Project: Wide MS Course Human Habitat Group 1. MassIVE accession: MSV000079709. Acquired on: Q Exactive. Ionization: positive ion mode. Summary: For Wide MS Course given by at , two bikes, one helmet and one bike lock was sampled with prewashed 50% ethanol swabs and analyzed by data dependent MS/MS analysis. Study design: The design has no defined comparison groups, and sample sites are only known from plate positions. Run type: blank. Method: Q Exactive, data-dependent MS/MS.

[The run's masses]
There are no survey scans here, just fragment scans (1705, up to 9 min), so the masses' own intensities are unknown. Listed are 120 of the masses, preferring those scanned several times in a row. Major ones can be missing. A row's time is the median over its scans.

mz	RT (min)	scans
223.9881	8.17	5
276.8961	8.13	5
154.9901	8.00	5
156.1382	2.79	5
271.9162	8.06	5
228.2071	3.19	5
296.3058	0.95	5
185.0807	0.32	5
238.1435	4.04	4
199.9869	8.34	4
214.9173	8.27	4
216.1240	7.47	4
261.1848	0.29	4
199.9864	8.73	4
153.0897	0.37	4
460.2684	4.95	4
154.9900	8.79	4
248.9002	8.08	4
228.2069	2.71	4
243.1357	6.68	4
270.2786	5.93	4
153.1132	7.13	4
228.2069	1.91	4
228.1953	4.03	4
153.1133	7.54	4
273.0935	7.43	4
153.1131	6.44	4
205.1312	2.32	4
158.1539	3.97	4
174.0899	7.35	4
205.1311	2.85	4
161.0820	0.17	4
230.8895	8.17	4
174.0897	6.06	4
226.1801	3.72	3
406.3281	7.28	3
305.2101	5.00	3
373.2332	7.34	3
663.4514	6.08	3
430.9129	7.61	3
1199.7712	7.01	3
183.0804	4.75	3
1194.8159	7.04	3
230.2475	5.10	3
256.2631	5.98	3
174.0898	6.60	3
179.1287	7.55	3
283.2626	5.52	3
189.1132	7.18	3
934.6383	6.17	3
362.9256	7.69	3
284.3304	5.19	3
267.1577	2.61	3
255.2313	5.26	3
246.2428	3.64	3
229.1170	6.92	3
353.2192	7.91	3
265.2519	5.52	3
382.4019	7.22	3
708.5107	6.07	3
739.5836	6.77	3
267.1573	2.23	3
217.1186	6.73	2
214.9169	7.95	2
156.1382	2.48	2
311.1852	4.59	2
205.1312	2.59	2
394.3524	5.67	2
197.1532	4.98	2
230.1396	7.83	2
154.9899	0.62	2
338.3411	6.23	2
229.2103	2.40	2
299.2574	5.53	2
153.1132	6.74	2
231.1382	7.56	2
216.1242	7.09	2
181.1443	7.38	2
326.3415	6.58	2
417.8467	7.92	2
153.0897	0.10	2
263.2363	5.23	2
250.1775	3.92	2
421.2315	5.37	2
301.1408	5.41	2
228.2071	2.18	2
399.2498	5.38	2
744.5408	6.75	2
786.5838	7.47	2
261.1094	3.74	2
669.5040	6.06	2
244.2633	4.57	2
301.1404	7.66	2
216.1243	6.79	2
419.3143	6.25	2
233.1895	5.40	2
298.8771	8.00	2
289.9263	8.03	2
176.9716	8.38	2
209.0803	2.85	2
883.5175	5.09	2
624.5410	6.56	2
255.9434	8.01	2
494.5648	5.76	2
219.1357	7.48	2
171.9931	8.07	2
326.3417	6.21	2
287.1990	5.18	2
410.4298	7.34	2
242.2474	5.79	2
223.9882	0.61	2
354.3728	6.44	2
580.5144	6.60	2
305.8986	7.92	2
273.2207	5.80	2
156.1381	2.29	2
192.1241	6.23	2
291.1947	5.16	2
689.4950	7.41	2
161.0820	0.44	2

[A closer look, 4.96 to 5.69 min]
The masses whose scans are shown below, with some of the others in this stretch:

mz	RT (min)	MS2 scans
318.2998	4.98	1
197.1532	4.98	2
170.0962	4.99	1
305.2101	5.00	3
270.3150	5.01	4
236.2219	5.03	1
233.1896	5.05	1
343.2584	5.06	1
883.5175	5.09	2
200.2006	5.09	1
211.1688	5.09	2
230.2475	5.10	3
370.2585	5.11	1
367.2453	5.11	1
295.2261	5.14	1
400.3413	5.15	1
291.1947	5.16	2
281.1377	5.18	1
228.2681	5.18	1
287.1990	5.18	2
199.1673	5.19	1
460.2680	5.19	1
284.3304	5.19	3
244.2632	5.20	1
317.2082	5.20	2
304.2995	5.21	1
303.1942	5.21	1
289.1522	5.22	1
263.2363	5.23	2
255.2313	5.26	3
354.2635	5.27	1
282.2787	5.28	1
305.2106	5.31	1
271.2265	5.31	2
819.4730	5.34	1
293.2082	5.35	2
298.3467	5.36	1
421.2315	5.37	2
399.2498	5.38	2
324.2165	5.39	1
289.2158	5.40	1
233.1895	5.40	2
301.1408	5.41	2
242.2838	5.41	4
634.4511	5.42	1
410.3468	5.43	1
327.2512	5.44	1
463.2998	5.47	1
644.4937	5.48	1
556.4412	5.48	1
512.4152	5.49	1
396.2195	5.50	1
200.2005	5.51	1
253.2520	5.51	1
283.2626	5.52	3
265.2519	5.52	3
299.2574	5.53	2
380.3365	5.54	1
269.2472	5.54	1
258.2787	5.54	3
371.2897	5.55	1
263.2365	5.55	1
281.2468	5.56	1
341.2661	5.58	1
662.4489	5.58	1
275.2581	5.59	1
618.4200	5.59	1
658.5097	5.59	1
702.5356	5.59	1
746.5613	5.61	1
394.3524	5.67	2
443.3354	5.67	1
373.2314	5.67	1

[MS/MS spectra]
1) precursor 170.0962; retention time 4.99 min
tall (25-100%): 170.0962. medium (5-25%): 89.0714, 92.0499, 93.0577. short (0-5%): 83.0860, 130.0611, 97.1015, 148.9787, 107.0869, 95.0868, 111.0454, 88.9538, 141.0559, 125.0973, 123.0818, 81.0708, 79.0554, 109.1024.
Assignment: Composition C12H12N+; not identified further.

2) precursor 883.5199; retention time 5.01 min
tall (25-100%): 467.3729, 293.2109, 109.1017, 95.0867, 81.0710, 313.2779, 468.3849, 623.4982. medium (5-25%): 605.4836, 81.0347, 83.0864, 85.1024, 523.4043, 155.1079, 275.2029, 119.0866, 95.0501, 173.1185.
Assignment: Low-mass fragments fit 109.1017 C8H13+. Formula: undetermined. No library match.

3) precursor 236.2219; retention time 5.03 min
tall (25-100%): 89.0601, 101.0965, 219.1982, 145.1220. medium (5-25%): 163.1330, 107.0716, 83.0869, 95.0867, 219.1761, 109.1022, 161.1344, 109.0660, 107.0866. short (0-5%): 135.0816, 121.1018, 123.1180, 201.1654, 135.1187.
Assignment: [M+NH4]+ of C12H26O3; best candidate, uncertain: 1-[2-(2-butoxyethoxy)ethoxy]butane, CCCCOCCOCCOCCCC. Class: Organooxygen compounds. This scan alone may not settle the call.
Peaks:
101.0965 C6H13O+
107.0866 C8H11+
109.1022 C8H13+
121.1018 C9H13+
123.1180 C9H15+
163.1330 C8H19O3+ loss of C4H11N
Possible structures for C12H26O3 [M+NH4]+ (probability):
0.65 1-[2-(2-butoxyethoxy)ethoxy]butane, CCCCOCCOCCOCCCC
0.35 something else

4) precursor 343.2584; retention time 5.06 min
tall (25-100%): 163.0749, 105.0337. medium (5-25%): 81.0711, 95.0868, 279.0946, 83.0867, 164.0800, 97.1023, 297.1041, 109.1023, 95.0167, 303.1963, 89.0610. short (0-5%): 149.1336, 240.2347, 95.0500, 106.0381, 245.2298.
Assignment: Ion C18H35N2O4+, likely [M+NH4]+ of C18H31NO4; structure open. This scan alone may not settle the call.
Peaks:
83.0867 C6H11+
95.0500 C6H7O+
97.1023 C7H13+
105.0337 C7H5O+
109.1023 C8H13+
149.1336 C11H17+
163.0749 C10H11O2+

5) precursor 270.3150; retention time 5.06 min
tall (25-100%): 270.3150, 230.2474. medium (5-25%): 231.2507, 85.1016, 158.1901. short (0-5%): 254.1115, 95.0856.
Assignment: Ion formula probably C18H40N+. This scan alone may not settle the call.

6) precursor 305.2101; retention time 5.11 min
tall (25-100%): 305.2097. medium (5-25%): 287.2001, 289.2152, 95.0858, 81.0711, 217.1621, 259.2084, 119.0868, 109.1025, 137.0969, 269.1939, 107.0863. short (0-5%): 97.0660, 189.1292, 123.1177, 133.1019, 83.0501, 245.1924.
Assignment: Precursor loses H2O to 287.2001. Low-mass fragments fit 133.1019 C10H13+, 95.0858 C7H11+. Formula: undetermined. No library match.

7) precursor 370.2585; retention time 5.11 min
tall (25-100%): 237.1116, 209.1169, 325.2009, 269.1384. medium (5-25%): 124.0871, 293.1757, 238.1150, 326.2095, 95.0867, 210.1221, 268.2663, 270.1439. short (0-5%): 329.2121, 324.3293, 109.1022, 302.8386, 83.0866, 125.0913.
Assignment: Ion formula probably C20H36NO5+.
Peaks:
209.1169 C12H17O3+
269.1384 C14H21O5+
293.1757 C17H25O4+
325.2009 C18H29O5+ loss of C2H7N
326.2095 C18H30O5+•

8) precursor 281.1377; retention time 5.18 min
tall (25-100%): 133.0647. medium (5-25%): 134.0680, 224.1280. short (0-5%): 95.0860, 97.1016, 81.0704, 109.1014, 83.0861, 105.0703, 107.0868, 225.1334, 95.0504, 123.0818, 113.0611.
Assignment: Ion formula probably C15H21O5+. The call may need more than this one scan.
Peaks:
95.0860 C7H11+
133.0647 C9H9O+

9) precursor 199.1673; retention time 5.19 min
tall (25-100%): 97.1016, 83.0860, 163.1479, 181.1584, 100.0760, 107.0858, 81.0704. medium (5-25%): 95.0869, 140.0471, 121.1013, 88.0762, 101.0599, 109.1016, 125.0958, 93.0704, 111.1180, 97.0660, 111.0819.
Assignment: Ion C12H23O2+, likely [M+H]+ of C12H22O2; structure open.
Peaks:
81.0704 C6H9+
83.0860 C6H11+
93.0704 C7H9+
97.0660 C6H9O+
97.1016 C7H13+
101.0599 C5H9O2+ loss of C7H14
107.0858 C8H11+
109.1016 C8H13+ loss of C4H10O2
111.1180 C8H15+ loss of C4H8O2
121.1013 C9H13+
125.0958 C8H13O+ loss of C4H10O
163.1479 C12H19+ loss of 2 H2O
181.1584 C12H21O+ loss of H2O

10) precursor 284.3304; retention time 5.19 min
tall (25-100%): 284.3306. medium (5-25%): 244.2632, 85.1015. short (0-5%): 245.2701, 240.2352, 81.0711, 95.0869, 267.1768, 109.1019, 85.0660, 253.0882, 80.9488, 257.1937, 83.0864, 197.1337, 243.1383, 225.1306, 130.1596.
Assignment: Composition C19H42N+; not identified further. This scan alone may not settle the call.

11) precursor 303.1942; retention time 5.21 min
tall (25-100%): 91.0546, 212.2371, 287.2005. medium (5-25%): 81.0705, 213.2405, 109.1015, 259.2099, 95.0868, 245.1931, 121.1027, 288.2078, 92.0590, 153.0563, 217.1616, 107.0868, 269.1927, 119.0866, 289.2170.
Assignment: Low-mass fragments fit 109.1015 C8H13+, 91.0546 C7H7+, 81.0705 C6H9+. Often a marker: 91.0546 (benzyl or tropylium); isomers are possible. Formula: undetermined. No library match.

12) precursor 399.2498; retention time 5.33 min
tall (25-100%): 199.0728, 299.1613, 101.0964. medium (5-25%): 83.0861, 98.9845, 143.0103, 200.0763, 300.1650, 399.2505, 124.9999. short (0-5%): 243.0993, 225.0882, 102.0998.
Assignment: [M+H]+, C18H39O7P, C(COP(=O)(OCCOCCCC)OCCOCCCC)OCCCC, Tri(butoxyethyl)phosphate [level 2]. (Organic phosphoric acids and derivatives).
Peaks:
83.0861 C6H11+
98.9845 H4O4P+
101.0964 C6H13O+ from *CCOCCCC
124.9999 C2H6O4P+
143.0103 C2H8O5P+
199.0728 C6H16O5P+
225.0882 C8H18O5P+
243.0993 C8H20O6P+
399.2505 C18H40O7P+ precursor

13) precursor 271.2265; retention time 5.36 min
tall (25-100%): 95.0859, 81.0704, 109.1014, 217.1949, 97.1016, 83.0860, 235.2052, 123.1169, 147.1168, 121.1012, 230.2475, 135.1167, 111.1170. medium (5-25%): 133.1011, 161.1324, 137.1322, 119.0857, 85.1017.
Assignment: Level 3: related to the [M+H]+ ion of 8-hydroxy-8-(3-octyloxiran-2-yl)octanoic acid, CCCCCCCCC1OC1C(O)CCCCCCC(=O)O, with -C2H4O (-44.0262 Da). That gives C16H30O3 ([M+H]+). The scaffold is a hypothesis.
Peaks:
81.0704 C6H9+
83.0860 C6H11+
95.0859 C7H11+
97.1016 C7H13+
109.1014 C8H13+
111.1170 C8H15+
119.0857 C9H11+
121.1012 C9H13+
123.1169 C9H15+
135.1167 C10H15+
137.1322 C10H17+
147.1168 C11H15+
217.1949 C16H25+ loss of 3 H2O
235.2052 C16H27O+ loss of 2 H2O

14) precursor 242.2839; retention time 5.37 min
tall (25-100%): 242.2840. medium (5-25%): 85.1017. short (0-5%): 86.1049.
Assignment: Composition C16H36N+; not identified further. Class: Organonitrogen compounds.
Peaks:
85.1017 C6H13+
242.2840 C16H36N+ precursor

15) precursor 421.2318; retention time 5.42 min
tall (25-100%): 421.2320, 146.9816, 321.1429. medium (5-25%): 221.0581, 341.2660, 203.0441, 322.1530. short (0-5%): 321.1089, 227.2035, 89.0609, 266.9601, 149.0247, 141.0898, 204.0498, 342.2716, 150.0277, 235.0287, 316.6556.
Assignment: Appears at about the same time as scan 12, and the two masses fit one molecule, C18H39O7P, as [M+H]+ there and [M+Na]+ here. So this ion is probably C18H39NaO7P+.
Peaks:
141.0898 C6H14NaO2+
146.9816 C2H5NaO4P+
203.0441 C6H13NaO4P+
321.1089 C11H23NaO7P+
341.2660 C18H38NaO4+ loss of HPO3
421.2320 C18H39NaO7P+ precursor
Possible structures for C18H39O7P [M+Na]+ (probability):
0.17 Tri(butoxyethyl)phosphate, CCCCOCCOP(=O)(OCCOCCCC)OCCOCCCC
0.83 something else

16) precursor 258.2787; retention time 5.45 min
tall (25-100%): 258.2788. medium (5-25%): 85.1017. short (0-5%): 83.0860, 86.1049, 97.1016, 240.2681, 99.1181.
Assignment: Composition C16H36NO+; not identified further.
Peaks:
83.0860 C6H11+
85.1017 C6H13+
97.1016 C7H13+
240.2681 C16H34N+ loss of H2O
258.2788 C16H36NO+ precursor

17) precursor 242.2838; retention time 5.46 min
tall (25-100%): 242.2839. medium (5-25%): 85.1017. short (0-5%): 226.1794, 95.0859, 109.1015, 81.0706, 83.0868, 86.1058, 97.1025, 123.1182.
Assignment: Composition C16H36N+; not identified further.
Peaks:
85.1017 C6H13+
242.2839 C16H36N+ precursor
Possible structures for C16H35N [M+H]+ (probability):
0.21 Hexadecylamine, CCCCCCCCCCCCCCCCN
0.79 something else

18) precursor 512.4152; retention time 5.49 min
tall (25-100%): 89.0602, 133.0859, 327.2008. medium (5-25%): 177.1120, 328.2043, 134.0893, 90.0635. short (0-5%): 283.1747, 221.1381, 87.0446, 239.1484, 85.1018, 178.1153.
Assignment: Ion C26H58NO8+, likely [M+NH4]+ of C26H54O8; structure open. Class: Organooxygen compounds.
Peaks:
89.0602 C4H9O2+
133.0859 C6H13O3+
177.1120 C8H17O4+

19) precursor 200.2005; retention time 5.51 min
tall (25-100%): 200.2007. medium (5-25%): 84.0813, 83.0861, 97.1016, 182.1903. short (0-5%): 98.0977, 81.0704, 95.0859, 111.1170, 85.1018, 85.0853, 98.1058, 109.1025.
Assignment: Composition C12H26NO+; not identified further.
Peaks:
81.0704 C6H9+
83.0861 C6H11+
84.0813 C5H10N+
85.1018 C6H13+
95.0859 C7H11+
97.1016 C7H13+
111.1170 C8H15+ loss of C4H11NO
182.1903 C12H24N+ loss of H2O
200.2007 C12H26NO+ precursor

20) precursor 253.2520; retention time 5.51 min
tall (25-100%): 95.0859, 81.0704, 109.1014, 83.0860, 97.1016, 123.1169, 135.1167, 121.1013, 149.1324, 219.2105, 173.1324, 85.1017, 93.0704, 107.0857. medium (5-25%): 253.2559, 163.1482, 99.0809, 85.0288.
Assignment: Composition C17H33O+; not identified further.
Peaks:
81.0704 C6H9+
83.0860 C6H11+
85.1017 C6H13+
93.0704 C7H9+
95.0859 C7H11+
97.1016 C7H13+
99.0809 C6H11O+
107.0857 C8H11+
109.1014 C8H13+
121.1013 C9H13+
123.1169 C9H15+
135.1167 C10H15+
219.2105 C16H27+
253.2559 C17H33O+ precursor

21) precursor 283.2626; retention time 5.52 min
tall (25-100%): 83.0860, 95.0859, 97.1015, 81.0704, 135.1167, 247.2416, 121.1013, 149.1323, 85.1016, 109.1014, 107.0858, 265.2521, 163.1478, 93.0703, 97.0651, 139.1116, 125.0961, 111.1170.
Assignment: Composition C18H35O2+; not identified further. Class: Fatty Acyls. Possibly formed in the source.
Peaks:
81.0704 C6H9+
83.0860 C6H11+
85.1016 C6H13+
93.0703 C7H9+
95.0859 C7H11+
97.0651 C6H9O+
97.1015 C7H13+
107.0858 C8H11+
109.1014 C8H13+
111.1170 C8H15+
121.1013 C9H13+
125.0961 C8H13O+
135.1167 C10H15+
139.1116 C9H15O+
149.1323 C11H17+
247.2416 C18H31+ loss of 2 H2O

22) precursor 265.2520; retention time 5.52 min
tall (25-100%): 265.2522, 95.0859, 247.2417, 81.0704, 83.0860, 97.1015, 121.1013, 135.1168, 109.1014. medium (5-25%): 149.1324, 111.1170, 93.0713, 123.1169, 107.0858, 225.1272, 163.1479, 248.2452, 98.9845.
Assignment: Composition C18H33O+; not identified further. Possibly formed in the source.
Peaks:
81.0704 C6H9+
83.0860 C6H11+
95.0859 C7H11+
97.1015 C7H13+
107.0858 C8H11+
109.1014 C8H13+
111.1170 C8H15+
121.1013 C9H13+
123.1169 C9H15+
135.1168 C10H15+
149.1324 C11H17+
163.1479 C12H19+
247.2417 C18H31+ loss of H2O
265.2522 C18H33O+ precursor

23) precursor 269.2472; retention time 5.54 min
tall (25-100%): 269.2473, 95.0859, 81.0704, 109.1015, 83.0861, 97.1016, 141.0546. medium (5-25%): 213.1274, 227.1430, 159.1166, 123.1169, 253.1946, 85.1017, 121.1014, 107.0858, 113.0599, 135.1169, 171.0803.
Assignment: Composition C17H33O2+; not identified further.
Peaks:
81.0704 C6H9+
83.0861 C6H11+
85.1017 C6H13+
95.0859 C7H11+
97.1016 C7H13+
107.0858 C8H11+
109.1015 C8H13+
113.0599 C6H9O2+
121.1014 C9H13+
123.1169 C9H15+
135.1169 C10H15+
269.2473 C17H33O2+ precursor

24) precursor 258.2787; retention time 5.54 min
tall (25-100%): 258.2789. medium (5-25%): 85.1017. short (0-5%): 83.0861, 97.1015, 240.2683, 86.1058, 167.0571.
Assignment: Composition C16H36NO+; not identified further.
Peaks:
83.0861 C6H11+
85.1017 C6H13+
97.1015 C7H13+
240.2683 C16H34N+ loss of H2O
258.2789 C16H36NO+ precursor

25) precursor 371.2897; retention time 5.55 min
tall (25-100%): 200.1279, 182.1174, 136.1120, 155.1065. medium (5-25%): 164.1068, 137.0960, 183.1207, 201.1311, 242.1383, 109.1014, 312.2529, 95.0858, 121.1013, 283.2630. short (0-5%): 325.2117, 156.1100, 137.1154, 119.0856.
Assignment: Ion C20H39N2O4+, likely [M+NH4]+ of C20H35NO4; structure open. Class: Fatty Acyls.
Peaks:
95.0858 C7H11+
109.1014 C8H13+
119.0856 C9H11+
121.1013 C9H13+
136.1120 C9H14N+
137.0960 C9H13O+
155.1065 C9H15O2+
164.1068 C10H14NO+
182.1174 C10H16NO2+
200.1279 C10H18NO3+
242.1383 C12H20NO4+
283.2630 C18H35O2+ loss of C2H4N2O2

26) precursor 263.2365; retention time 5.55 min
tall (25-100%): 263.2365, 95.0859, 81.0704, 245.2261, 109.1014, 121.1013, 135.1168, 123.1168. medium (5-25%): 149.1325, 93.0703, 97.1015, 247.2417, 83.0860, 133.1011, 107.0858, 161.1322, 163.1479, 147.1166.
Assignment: Composition C18H31O+; not identified further. Class: Fatty Acyls.
Peaks:
81.0704 C6H9+
83.0860 C6H11+
93.0703 C7H9+
95.0859 C7H11+
97.1015 C7H13+
107.0858 C8H11+
109.1014 C8H13+
121.1013 C9H13+
123.1168 C9H15+
133.1011 C10H13+
135.1168 C10H15+
147.1166 C11H15+
149.1325 C11H17+
161.1322 C12H17+
163.1479 C12H19+
245.2261 C18H29+ loss of H2O
263.2365 C18H31O+ precursor

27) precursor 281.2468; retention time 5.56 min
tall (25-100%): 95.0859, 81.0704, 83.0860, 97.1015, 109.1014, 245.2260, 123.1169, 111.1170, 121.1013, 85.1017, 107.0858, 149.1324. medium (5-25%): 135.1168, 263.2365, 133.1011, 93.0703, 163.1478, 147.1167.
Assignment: Composition C18H33O2+; not identified further. Class: Fatty Acyls.
Peaks:
81.0704 C6H9+
83.0860 C6H11+
85.1017 C6H13+
93.0703 C7H9+
95.0859 C7H11+
97.1015 C7H13+
107.0858 C8H11+
109.1014 C8H13+
111.1170 C8H15+
121.1013 C9H13+
123.1169 C9H15+
133.1011 C10H13+
135.1168 C10H15+
147.1167 C11H15+
149.1324 C11H17+
163.1478 C12H19+
245.2260 C18H29+ loss of 2 H2O
263.2365 C18H31O+ loss of H2O

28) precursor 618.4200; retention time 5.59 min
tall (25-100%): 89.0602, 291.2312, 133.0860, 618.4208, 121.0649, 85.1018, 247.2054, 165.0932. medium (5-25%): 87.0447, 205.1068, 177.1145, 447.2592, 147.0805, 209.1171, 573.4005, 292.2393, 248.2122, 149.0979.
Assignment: Composition C32H60NO10+; not identified further.
Peaks:
85.1018 C6H13+
87.0447 C4H7O2+
89.0602 C4H9O2+
121.0649 C8H9O+
133.0860 C6H13O3+
147.0805 C10H11O+
177.1145 C11H15NO+•
205.1068 C9H17O5+
209.1171 C12H17O3+
247.2054 C17H27O+
292.2393 C19H32O2+•
447.2592 C22H39O9+
573.4005 C31H57O9+ loss of CH3NO
618.4208 C32H60NO10+ precursor

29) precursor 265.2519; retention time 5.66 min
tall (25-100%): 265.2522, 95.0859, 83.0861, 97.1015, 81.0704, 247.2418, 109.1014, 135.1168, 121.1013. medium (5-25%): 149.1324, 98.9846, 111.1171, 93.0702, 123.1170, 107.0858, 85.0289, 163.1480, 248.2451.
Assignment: Composition C18H33O+; not identified further. Class: Fatty Acyls.
Peaks:
81.0704 C6H9+
83.0861 C6H11+
93.0702 C7H9+
95.0859 C7H11+
97.1015 C7H13+
107.0858 C8H11+
109.1014 C8H13+
111.1171 C8H15+
121.1013 C9H13+
123.1170 C9H15+
135.1168 C10H15+
149.1324 C11H17+
163.1480 C12H19+
247.2418 C18H31+ loss of H2O
265.2522 C18H33O+ precursor

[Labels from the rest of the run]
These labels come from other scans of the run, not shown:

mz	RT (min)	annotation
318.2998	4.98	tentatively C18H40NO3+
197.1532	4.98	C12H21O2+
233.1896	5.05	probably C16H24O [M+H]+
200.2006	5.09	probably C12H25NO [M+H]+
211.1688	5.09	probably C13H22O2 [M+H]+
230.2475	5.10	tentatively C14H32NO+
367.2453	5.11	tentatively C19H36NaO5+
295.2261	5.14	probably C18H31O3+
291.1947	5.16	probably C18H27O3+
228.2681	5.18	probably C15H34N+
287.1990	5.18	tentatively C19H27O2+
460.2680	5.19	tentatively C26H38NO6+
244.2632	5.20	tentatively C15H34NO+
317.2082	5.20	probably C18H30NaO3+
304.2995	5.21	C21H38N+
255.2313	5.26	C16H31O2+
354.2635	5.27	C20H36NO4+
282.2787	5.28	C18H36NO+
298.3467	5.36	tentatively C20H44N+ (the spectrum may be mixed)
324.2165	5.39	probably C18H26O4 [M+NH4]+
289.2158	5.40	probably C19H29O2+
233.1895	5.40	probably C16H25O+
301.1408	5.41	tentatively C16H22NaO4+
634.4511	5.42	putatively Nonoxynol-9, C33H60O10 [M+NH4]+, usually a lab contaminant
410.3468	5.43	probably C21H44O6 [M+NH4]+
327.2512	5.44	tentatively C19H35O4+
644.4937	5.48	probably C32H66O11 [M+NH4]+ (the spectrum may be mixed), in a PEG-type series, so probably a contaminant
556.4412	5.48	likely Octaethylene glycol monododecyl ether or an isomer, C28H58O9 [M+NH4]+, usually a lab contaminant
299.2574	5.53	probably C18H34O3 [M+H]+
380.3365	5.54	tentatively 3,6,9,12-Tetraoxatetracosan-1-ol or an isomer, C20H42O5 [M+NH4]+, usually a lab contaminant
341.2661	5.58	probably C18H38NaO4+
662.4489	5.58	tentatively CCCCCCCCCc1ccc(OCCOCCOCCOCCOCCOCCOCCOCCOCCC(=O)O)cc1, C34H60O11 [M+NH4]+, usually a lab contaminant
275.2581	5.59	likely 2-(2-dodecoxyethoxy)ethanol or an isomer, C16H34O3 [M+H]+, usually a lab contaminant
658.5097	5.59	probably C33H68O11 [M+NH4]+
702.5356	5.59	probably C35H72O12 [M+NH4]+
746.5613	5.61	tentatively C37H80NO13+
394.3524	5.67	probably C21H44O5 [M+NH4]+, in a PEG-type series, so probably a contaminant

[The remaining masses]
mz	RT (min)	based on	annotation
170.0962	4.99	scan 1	probably C12H12N+
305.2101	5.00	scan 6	unlabelled
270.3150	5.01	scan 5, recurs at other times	tentatively C18H40N+ (perhaps background, or a peak's tail)
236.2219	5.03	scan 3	tentatively 1-[2-(2-butoxyethoxy)ethoxy]butane, C12H26O3 [M+NH4]+, usually a lab contaminant
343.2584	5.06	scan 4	probably C18H31NO4 [M+NH4]+
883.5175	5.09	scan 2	unlabelled
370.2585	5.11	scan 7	tentatively C20H36NO5+
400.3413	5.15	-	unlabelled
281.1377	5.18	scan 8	tentatively C15H21O5+
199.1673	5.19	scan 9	probably C12H22O2 [M+H]+
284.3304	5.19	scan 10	probably C19H42N+
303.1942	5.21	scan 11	unlabelled
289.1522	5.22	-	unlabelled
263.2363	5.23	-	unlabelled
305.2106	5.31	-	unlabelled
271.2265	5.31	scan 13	probably C16H30O3 [M+H]+
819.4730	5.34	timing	probably [2M+Na]+ of the molecule that gives 399.2498 (putatively Tri(butoxyethyl)phosphate), usually a lab contaminant
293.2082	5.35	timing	probably [M+Na]+ of the molecule that gives 271.2265 (C16H30O3)
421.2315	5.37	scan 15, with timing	probably [M+Na]+ of the molecule that gives 399.2498 (putatively Tri(butoxyethyl)phosphate), usually a lab contaminant
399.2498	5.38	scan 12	putatively Tri(butoxyethyl)phosphate, C18H39O7P [M+H]+, usually a lab contaminant
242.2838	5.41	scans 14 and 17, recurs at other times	C16H36N+ (perhaps background, or a peak's tail)
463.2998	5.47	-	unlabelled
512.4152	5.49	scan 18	probably C26H54O8 [M+NH4]+, in a PEG-type series, so probably a contaminant
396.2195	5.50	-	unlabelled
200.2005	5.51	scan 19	C12H26NO+
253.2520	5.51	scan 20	C17H33O+
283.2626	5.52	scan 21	C18H35O2+
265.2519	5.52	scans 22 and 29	C18H33O+
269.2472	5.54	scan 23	C17H33O2+
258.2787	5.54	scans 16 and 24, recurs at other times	C16H36NO+ (perhaps background, or a peak's tail)
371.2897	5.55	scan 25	probably C20H35NO4 [M+NH4]+
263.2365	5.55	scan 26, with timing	probably [M+H-2H2O]+ of the molecule that gives 299.2574 (C18H34O3)
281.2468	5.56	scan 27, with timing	probably [M+H-H2O]+ of the molecule that gives 299.2574 (C18H34O3)
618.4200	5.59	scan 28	C32H60NO10+
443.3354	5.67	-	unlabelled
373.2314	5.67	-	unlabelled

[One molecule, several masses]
- At 5.31 min, 2 masses probably come from one molecule, C16H30O3: 271.2265 [M+H]+ and 293.2082 [M+Na]+.
- At 5.38 min, 3 masses probably come from one molecule, putatively Tri(butoxyethyl)phosphate (C18H39O7P), usually a lab contaminant: 399.2498 [M+H]+, 421.2315 [M+Na]+ and 819.4730 [2M+Na]+.
- At 5.53 min, 3 masses probably come from one molecule, C18H34O3: 299.2574 [M+H]+, 281.2468 [M+H-H2O]+ and 263.2365 [M+H-2H2O]+.